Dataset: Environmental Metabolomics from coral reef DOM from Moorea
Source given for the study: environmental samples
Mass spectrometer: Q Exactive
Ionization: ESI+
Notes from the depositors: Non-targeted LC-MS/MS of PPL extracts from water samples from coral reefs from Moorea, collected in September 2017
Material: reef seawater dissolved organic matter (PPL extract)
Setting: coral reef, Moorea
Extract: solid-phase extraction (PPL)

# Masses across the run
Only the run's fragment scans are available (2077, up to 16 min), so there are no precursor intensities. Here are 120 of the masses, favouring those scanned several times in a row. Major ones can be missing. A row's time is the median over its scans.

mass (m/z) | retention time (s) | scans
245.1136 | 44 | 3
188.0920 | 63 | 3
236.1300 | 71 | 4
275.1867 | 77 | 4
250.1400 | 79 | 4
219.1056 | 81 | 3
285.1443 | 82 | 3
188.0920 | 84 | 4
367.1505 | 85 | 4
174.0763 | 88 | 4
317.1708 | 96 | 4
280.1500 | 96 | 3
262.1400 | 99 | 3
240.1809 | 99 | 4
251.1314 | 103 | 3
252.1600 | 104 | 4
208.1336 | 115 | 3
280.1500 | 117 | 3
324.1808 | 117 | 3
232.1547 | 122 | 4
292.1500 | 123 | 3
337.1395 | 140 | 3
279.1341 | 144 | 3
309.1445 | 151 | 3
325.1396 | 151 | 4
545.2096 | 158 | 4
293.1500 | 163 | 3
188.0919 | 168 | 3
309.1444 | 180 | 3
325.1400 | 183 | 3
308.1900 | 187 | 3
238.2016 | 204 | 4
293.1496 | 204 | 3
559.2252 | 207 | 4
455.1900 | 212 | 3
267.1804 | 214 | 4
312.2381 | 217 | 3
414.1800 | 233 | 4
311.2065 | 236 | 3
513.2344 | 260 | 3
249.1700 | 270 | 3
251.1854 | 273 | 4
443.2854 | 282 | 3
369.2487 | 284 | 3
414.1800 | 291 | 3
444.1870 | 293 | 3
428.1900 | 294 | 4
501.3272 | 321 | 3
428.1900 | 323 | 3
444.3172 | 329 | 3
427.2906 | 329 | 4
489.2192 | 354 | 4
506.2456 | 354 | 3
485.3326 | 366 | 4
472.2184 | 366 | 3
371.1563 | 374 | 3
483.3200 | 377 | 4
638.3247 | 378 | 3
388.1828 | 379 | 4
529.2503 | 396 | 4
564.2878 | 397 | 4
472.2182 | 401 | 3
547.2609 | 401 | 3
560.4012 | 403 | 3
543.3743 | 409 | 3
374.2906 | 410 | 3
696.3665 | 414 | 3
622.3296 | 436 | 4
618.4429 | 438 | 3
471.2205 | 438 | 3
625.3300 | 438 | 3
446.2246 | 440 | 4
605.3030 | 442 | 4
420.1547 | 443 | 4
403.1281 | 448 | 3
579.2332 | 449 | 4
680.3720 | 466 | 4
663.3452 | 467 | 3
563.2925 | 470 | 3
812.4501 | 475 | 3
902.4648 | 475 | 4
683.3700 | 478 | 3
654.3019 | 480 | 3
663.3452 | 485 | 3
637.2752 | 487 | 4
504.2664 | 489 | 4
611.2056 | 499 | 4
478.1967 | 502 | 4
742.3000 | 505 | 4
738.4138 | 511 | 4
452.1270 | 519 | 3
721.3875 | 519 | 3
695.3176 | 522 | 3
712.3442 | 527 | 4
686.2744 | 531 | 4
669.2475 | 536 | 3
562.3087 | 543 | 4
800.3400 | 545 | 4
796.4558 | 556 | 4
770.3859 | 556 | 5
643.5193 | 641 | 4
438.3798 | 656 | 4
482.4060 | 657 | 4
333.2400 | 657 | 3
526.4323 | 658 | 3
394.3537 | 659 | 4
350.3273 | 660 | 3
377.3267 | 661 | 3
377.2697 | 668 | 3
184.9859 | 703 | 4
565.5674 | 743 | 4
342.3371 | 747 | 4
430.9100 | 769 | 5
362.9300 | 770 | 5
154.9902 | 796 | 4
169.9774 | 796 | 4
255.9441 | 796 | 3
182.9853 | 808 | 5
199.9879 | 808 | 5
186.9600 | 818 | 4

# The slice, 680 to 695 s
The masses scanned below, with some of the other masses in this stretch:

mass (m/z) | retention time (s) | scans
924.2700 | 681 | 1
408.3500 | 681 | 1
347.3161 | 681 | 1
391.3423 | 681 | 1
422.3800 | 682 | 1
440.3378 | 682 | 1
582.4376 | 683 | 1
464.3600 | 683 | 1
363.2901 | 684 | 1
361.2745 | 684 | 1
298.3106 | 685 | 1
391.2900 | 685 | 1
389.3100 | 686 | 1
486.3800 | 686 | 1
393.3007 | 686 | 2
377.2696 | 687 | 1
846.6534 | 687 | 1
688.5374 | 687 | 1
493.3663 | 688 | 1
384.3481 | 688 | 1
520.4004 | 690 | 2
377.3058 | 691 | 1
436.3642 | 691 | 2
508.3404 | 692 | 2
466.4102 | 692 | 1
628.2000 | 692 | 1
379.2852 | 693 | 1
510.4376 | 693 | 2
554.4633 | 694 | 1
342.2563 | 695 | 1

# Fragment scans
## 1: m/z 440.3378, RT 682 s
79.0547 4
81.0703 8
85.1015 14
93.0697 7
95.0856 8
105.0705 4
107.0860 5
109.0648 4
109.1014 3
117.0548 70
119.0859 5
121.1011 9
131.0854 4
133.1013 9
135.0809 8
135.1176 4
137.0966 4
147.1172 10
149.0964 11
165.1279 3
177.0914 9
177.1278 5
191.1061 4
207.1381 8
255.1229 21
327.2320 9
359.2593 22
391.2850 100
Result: Best ion formula, uncertain: C25H46NO5+.
Peak assignments:
  81.0703: C6H9+
  85.1015: C6H13+
  93.0697: C7H9+
  95.0856: C7H11+
  105.0705: C8H9+
  107.0860: C8H11+
  109.0648: C7H9O+
  117.0548: C5H9O3+
  119.0859: C9H11+
  121.1011: C9H13+
  133.1013: C10H13+
  135.0809: C9H11O+
  147.1172: C11H15+
  149.0964: C10H13O+
  177.0914: C11H13O2+
  177.1278: C12H17O+
  207.1381: C13H19O2+
  255.1229: C13H19O5+
  327.2320: C22H31O2+
  359.2593: C23H35O3+
  391.2850: C24H39O4+

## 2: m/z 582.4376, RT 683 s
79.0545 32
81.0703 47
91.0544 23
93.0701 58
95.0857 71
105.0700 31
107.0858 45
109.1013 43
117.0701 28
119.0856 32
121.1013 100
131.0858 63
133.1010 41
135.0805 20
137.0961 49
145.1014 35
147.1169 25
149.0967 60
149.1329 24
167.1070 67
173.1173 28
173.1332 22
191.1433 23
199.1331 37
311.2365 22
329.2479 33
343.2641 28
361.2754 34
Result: Best ion formula, uncertain: C33H60NO7+.
Peak assignments:
  79.0545: C6H7+
  81.0703: C6H9+
  91.0544: C7H7+
  93.0701: C7H9+
  95.0857: C7H11+
  105.0700: C8H9+
  107.0858: C8H11+
  109.1013: C8H13+
  117.0701: C9H9+
  119.0856: C9H11+
  121.1013: C9H13+
  131.0858: C10H11+
  133.1010: C10H13+
  135.0805: C9H11O+
  137.0961: C9H13O+
  145.1014: C11H13+
  147.1169: C11H15+
  149.0967: C10H13O+
  149.1329: C11H17+
  167.1070: C10H15O2+
  173.1173: C9H17O3+
  173.1332: C13H17+
  191.1433: C13H19O+
  199.1331: C11H19O3+
  311.2365: C22H31O+

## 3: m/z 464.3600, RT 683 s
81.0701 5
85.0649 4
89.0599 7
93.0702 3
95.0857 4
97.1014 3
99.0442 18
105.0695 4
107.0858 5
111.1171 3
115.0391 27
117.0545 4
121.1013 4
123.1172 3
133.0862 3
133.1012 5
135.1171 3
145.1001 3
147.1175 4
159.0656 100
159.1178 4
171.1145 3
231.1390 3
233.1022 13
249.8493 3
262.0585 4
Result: Ion C24H50NO7+, likely [M+NH4]+ of C24H46O7; structure open.
Peak assignments:
  81.0701: C6H9+
  85.0649: C5H9O+
  95.0857: C7H11+
  99.0442: C5H7O2+
  105.0695: C8H9+
  107.0858: C8H11+
  115.0391: C5H7O3+
  133.1012: C10H13+
  159.0656: C7H11O4+
  233.1022: C10H17O6+

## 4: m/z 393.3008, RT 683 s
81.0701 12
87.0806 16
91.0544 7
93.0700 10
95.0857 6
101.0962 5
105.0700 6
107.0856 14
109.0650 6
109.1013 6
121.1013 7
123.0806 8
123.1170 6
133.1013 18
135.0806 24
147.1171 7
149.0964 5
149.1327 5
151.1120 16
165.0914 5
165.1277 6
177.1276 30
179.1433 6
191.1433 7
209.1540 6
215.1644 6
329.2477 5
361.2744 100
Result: The ion is C24H41O4+.
Peak assignments:
  81.0701: C6H9+
  87.0806: C5H11O+
  91.0544: C7H7+
  93.0700: C7H9+
  95.0857: C7H11+
  101.0962: C6H13O+
  105.0700: C8H9+
  107.0856: C8H11+
  109.0650: C7H9O+
  109.1013: C8H13+
  121.1013: C9H13+
  123.0806: C8H11O+
  123.1170: C9H15+
  133.1013: C10H13+
  135.0806: C9H11O+
  147.1171: C11H15+
  149.0964: C10H13O+
  149.1327: C11H17+
  151.1120: C10H15O+
  165.0914: C10H13O2+
  165.1277: C11H17O+
  177.1276: C12H17O+
  179.1433: C12H19O+
  191.1433: C13H19O+
  209.1540: C13H21O2+
  215.1644: C12H23O3+
  329.2477: C22H33O2+
  361.2744: C23H37O3+

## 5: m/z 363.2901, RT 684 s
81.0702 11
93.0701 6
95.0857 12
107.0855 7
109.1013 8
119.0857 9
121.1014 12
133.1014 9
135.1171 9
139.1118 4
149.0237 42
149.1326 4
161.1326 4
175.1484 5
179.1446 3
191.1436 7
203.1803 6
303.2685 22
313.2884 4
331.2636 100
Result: The ion is C23H39O3+.
Peak assignments:
  81.0702: C6H9+
  93.0701: C7H9+
  95.0857: C7H11+
  107.0855: C8H11+
  109.1013: C8H13+
  119.0857: C9H11+
  121.1014: C9H13+
  133.1014: C10H13+
  135.1171: C10H15+
  175.1484: C13H19+
  191.1436: C13H19O+
  203.1803: C15H23+
  303.2685: C21H35O+
  331.2636: C22H35O2+

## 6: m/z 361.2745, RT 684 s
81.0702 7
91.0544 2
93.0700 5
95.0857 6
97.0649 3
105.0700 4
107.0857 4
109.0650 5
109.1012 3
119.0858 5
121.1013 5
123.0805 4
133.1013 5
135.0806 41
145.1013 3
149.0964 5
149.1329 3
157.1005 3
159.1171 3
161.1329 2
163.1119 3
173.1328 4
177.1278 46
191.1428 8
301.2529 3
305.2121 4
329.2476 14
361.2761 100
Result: The ion is C23H37O3+. Class: Fatty Acyls.
Peak assignments:
  81.0702: C6H9+
  91.0544: C7H7+
  93.0700: C7H9+
  95.0857: C7H11+
  97.0649: C6H9O+
  105.0700: C8H9+
  107.0857: C8H11+
  109.0650: C7H9O+
  109.1012: C8H13+
  119.0858: C9H11+
  121.1013: C9H13+
  123.0805: C8H11O+
  133.1013: C10H13+
  135.0806: C9H11O+
  145.1013: C11H13+
  149.0964: C10H13O+
  149.1329: C11H17+
  157.1005: C12H13+
  159.1171: C12H15+
  161.1329: C12H17+
  163.1119: C11H15O+
  173.1328: C13H17+
  177.1278: C12H17O+
  191.1428: C13H19O+
  301.2529: C21H33O+
  305.2121: C19H29O3+
  329.2476: C22H33O2+
  361.2761: C23H37O3+ precursor

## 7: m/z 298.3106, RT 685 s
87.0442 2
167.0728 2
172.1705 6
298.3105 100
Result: Ion C19H40NO+, likely [M+H]+ of C19H39NO; structure open.
Candidates for C19H39NO [M+H]+, with the chance of each:
  N-(7-methyloctyl)decanamide, CCCCCCCCCC(=O)NCCCCCCC(C)C 15%
  N-nonyldecanamide, CCCCCCCCCNC(=O)CCCCCCCCC 5%
  8-methyl-N-(7-methyloctyl)nonanamide, CC(C)CCCCCCNC(=O)CCCCCCC(C)C 4%
  something else 76%
Peak assignments:
  172.1705: C10H22NO+
  298.3105: C19H40NO+ precursor

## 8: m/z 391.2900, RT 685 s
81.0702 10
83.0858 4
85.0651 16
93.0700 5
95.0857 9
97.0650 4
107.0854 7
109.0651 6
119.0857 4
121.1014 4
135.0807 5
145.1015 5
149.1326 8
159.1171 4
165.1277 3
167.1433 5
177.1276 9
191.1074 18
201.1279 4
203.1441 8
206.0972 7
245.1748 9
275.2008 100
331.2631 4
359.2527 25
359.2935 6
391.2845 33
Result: Fragments with one fitting formula: 149.1326 C11H17+, 135.0807 C9H11O+, 109.0651 C7H9O+, 107.0854 C8H11+, 95.0857 C7H11+, 93.0700 C7H9+, 85.0651 C5H9O+, 81.0702 C6H9+. No confident formula. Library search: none.

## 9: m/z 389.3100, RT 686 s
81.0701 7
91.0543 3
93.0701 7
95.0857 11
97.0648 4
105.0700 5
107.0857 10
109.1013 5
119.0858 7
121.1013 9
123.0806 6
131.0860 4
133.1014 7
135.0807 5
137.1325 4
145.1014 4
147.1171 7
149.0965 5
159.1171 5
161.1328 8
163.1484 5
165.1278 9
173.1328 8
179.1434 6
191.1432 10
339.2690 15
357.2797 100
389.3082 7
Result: Fragments with one fitting formula: 173.1328 C13H17+, 165.1278 C11H17O+, 163.1484 C12H19+, 161.1328 C12H17+, 149.0965 C10H13O+, 147.1171 C11H15+, 133.1014 C10H13+, 123.0806 C8H11O+, 121.1013 C9H13+, 119.0858 C9H11+, 109.1013 C8H13+, 107.0857 C8H11+, 95.0857 C7H11+, 93.0701 C7H9+, 81.0701 C6H9+. No confident formula. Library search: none.

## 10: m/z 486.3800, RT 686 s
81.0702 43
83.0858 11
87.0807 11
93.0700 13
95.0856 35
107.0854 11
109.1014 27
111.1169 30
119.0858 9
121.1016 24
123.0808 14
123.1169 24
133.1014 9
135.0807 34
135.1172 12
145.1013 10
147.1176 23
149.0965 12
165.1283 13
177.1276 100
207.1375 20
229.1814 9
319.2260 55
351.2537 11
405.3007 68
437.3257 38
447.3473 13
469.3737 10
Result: Best ion formula, uncertain: C27H52NO6+. A better scan would help confirm this.
Peak assignments:
  81.0702: C6H9+
  83.0858: C6H11+
  87.0807: C5H11O+
  93.0700: C7H9+
  95.0856: C7H11+
  107.0854: C8H11+
  109.1014: C8H13+
  111.1169: C8H15+
  119.0858: C9H11+
  121.1016: C9H13+
  123.0808: C8H11O+
  123.1169: C9H15+
  133.1014: C10H13+
  135.0807: C9H11O+
  135.1172: C10H15+
  145.1013: C11H13+
  147.1176: C11H15+
  149.0965: C10H13O+
  165.1283: C11H17O+
  177.1276: C12H17O+
  207.1375: C13H19O2+
  405.3007: C25H41O4+
  437.3257: C26H45O5+

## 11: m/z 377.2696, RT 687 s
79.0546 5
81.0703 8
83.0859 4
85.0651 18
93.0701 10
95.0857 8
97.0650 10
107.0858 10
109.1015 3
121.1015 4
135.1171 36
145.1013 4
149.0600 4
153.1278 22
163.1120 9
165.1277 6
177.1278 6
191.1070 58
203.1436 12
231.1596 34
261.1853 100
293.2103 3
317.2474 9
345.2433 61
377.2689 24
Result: Ion C23H37O4+, likely [M+H]+ of C23H36O4; structure open.
Peak assignments:
  79.0546: C6H7+
  81.0703: C6H9+
  85.0651: C5H9O+
  93.0701: C7H9+
  95.0857: C7H11+
  97.0650: C6H9O+
  107.0858: C8H11+
  121.1015: C9H13+
  135.1171: C10H15+
  145.1013: C11H13+
  153.1278: C10H17O+
  163.1120: C11H15O+
  165.1277: C11H17O+
  177.1278: C12H17O+
  191.1070: C12H15O2+
  203.1436: C14H19O+
  231.1596: C12H23O4+
  261.1853: C17H25O2+
  317.2474: C21H33O2+
  345.2433: C22H33O3+
  377.2689: C23H37O4+ precursor

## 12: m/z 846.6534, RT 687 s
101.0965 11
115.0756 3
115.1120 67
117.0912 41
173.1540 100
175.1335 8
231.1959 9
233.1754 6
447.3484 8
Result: Ion C43H92NO14+, likely [M+NH4]+ of C43H88O14; structure open. Class: Organooxygen compounds.
Candidates for C43H88O14 [M+NH4]+, with the chance of each:
  CCCCOCC(C)OCC(C)OCC(C)OCC(C)OCC(C)OCC(C)OCC(C)OCC(C)OCC(C)OCC(C)OCC(C)OCC(C)OCC(C)O (in silico) 17%
  CCCCOC(C)COC(C)COC(C)COC(C)COC(C)COC(C)COC(C)COC(C)COC(C)COC(C)COC(C)COC(C)COC(C)CO 9%
  something else 74%
Peak assignments:
  101.0965: C6H13O+
  115.1120: C7H15O+
  117.0912: C6H13O2+
  173.1540: C10H21O2+
  175.1335: C9H19O3+
  231.1959: C13H27O3+
  233.1754: C12H25O4+
  447.3484: C28H47O4+

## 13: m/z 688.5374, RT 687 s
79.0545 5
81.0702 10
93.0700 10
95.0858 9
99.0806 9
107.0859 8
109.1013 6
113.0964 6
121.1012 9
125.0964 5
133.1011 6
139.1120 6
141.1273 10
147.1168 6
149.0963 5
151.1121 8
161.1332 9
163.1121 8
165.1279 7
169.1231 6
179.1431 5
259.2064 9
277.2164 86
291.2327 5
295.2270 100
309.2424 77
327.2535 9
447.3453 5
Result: Formula candidates: C38H74NO9+ 0.76. The first would be C38H73NO9 as [M+H]+. Assuming C38H74NO9+: fragments: 327.2535 C19H35O4+, 309.2424 C19H33O3+, 295.2270 C18H31O3+, 291.2327 C19H31O2+, 277.2164 C18H29O2+, 259.2064 C18H27O+, 179.1431 C12H19O+, 169.1231 C10H17O2+, 165.1279 C11H17O+, 163.1121 C11H15O+, 161.1332 C12H17+, 151.1121 C10H15O+, 149.0963 C10H13O+, 147.1168 C11H15+, 141.1273 C9H17O+, 139.1120 C9H15O+, 133.1011 C10H13+, 125.0964 C8H13O+, 121.1012 C9H13+, 113.0964 C7H13O+, 109.1013 C8H13+, 107.0859 C8H11+, 99.0806 C6H11O+, 95.0858 C7H11+, 93.0700 C7H9+, 81.0702 C6H9+, 79.0545 C6H7+. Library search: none.

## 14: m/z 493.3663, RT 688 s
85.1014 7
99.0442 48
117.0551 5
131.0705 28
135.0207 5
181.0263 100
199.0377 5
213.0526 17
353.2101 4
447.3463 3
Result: Formula candidates: C26H54O6P+ 0.71. The first would be C26H53O6P as [M+H]+. Assuming C26H54O6P+: assigned ions: 213.0526 C6H14O6P+, 199.0377 C5H12O6P+, 181.0263 C5H10O5P+, 135.0207 C4H8O3P+, 131.0705 C6H11O3+, 117.0551 C5H9O3+, 99.0442 C5H7O2+, 85.1014 C6H13+. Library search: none.

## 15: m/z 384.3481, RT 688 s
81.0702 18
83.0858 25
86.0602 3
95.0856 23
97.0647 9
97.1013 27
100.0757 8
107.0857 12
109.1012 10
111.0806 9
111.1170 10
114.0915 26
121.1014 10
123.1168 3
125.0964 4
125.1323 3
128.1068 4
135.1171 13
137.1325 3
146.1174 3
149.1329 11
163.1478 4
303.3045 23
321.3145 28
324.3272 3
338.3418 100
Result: Ion C23H46NO3+, likely [M+H]+ of C23H45NO3; structure open.
Peak assignments:
  81.0702: C6H9+
  83.0858: C6H11+
  95.0856: C7H11+
  97.0647: C6H9O+
  97.1013: C7H13+
  100.0757: C5H10NO+
  107.0857: C8H11+
  109.1012: C8H13+
  111.0806: C7H11O+
  111.1170: C8H15+
  114.0915: C6H12NO+
  121.1014: C9H13+
  125.0964: C8H13O+
  128.1068: C7H14NO+
  135.1171: C10H15+
  149.1329: C11H17+
  163.1478: C12H19+
  303.3045: C22H39+
  321.3145: C22H41O+
  338.3418: C22H44NO+

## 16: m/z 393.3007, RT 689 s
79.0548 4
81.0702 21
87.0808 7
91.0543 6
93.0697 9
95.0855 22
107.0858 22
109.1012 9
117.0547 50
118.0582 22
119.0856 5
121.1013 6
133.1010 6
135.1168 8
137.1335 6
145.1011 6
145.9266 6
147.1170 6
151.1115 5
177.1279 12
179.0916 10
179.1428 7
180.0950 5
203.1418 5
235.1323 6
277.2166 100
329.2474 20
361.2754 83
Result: Best ion formula, uncertain: C24H41O4+.
Peak assignments:
  79.0548: C6H7+
  81.0702: C6H9+
  87.0808: C5H11O+
  91.0543: C7H7+
  93.0697: C7H9+
  95.0855: C7H11+
  107.0858: C8H11+
  109.1012: C8H13+
  117.0547: C5H9O3+
  119.0856: C9H11+
  121.1013: C9H13+
  133.1010: C10H13+
  135.1168: C10H15+
  137.1335: C10H17+
  145.1011: C11H13+
  147.1170: C11H15+
  151.1115: C10H15O+
  177.1279: C12H17O+
  179.1428: C12H19O+
  235.1323: C14H19O3+
  277.2166: C18H29O2+
  329.2474: C22H33O2+

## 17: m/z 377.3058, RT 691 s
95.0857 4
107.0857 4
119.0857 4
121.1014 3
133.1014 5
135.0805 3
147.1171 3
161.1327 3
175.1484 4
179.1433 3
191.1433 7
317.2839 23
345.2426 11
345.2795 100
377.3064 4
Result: The ion is C24H41O3+.
Peak assignments:
  107.0857: C8H11+
  119.0857: C9H11+
  133.1014: C10H13+
  175.1484: C13H19+
  191.1433: C13H19O+
  317.2839: C22H37O+
  345.2795: C23H37O2+
  377.3064: C24H41O3+ precursor

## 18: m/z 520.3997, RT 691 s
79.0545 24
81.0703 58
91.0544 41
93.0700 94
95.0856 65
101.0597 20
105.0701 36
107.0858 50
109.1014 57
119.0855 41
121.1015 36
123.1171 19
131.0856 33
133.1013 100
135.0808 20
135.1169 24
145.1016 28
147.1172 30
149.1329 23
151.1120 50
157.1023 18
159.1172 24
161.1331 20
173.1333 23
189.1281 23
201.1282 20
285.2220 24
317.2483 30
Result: The ion is C31H54NO5+.
Peak assignments:
  79.0545: C6H7+
  81.0703: C6H9+
  91.0544: C7H7+
  93.0700: C7H9+
  95.0856: C7H11+
  101.0597: C5H9O2+
  105.0701: C8H9+
  107.0858: C8H11+
  109.1014: C8H13+
  119.0855: C9H11+
  121.1015: C9H13+
  123.1171: C9H15+
  131.0856: C10H11+
  133.1013: C10H13+
  135.0808: C9H11O+
  135.1169: C10H15+
  145.1016: C11H13+
  147.1172: C11H15+
  149.1329: C11H17+
  151.1120: C10H15O+
  157.1023: C12H13+
  159.1172: C12H15+
  161.1331: C12H17+
  173.1333: C13H17+
  189.1281: C13H17O+
  201.1282: C14H17O+
  285.2220: C20H29O+
  317.2483: C21H33O2+

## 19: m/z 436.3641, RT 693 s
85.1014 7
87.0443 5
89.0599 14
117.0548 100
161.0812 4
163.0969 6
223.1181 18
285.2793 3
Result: Ion C23H50NO6+, likely [M+NH4]+ of C23H46O6; structure open.
Candidates for C23H46O6 [M+NH4]+, with the chance of each:
  CCCCCCCCCCCCCCOCCOCCOCCOCC(=O)OC (in silico) 20%
  something else 80%
Peak assignments:
  85.1014: C6H13+
  87.0443: C4H7O2+
  117.0548: C5H9O3+
  163.0969: C7H15O4+
  223.1181: C9H19O6+

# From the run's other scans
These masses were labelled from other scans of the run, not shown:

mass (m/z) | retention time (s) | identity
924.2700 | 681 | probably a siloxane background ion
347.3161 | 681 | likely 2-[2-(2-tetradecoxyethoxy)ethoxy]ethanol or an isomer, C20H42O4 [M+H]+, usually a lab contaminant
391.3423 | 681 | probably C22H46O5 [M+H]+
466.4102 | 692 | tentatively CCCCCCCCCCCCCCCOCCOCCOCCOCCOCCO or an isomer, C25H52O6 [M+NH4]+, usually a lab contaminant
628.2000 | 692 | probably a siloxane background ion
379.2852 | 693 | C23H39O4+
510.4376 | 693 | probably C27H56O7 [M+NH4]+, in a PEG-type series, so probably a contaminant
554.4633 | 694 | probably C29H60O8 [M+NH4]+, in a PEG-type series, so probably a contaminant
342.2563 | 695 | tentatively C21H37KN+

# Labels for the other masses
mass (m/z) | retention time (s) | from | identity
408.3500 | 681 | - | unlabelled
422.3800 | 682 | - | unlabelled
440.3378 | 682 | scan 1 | tentatively C25H46NO5+
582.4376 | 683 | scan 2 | tentatively C33H60NO7+
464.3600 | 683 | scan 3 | probably C24H46O7 [M+NH4]+
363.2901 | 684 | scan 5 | C23H39O3+
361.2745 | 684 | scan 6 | C23H37O3+
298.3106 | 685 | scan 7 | probably C19H39NO [M+H]+
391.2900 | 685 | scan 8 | unlabelled
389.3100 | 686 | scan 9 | unlabelled
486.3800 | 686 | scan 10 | tentatively C27H52NO6+
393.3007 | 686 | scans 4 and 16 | C24H41O4+
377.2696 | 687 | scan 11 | probably C23H36O4 [M+H]+
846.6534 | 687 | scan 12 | probably C43H88O14 [M+NH4]+
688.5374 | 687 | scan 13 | unlabelled
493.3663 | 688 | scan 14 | unlabelled
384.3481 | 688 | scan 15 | probably C23H45NO3 [M+H]+
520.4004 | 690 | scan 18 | C31H54NO5+
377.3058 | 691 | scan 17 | C24H41O3+
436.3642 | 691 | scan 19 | probably C23H46O6 [M+NH4]+
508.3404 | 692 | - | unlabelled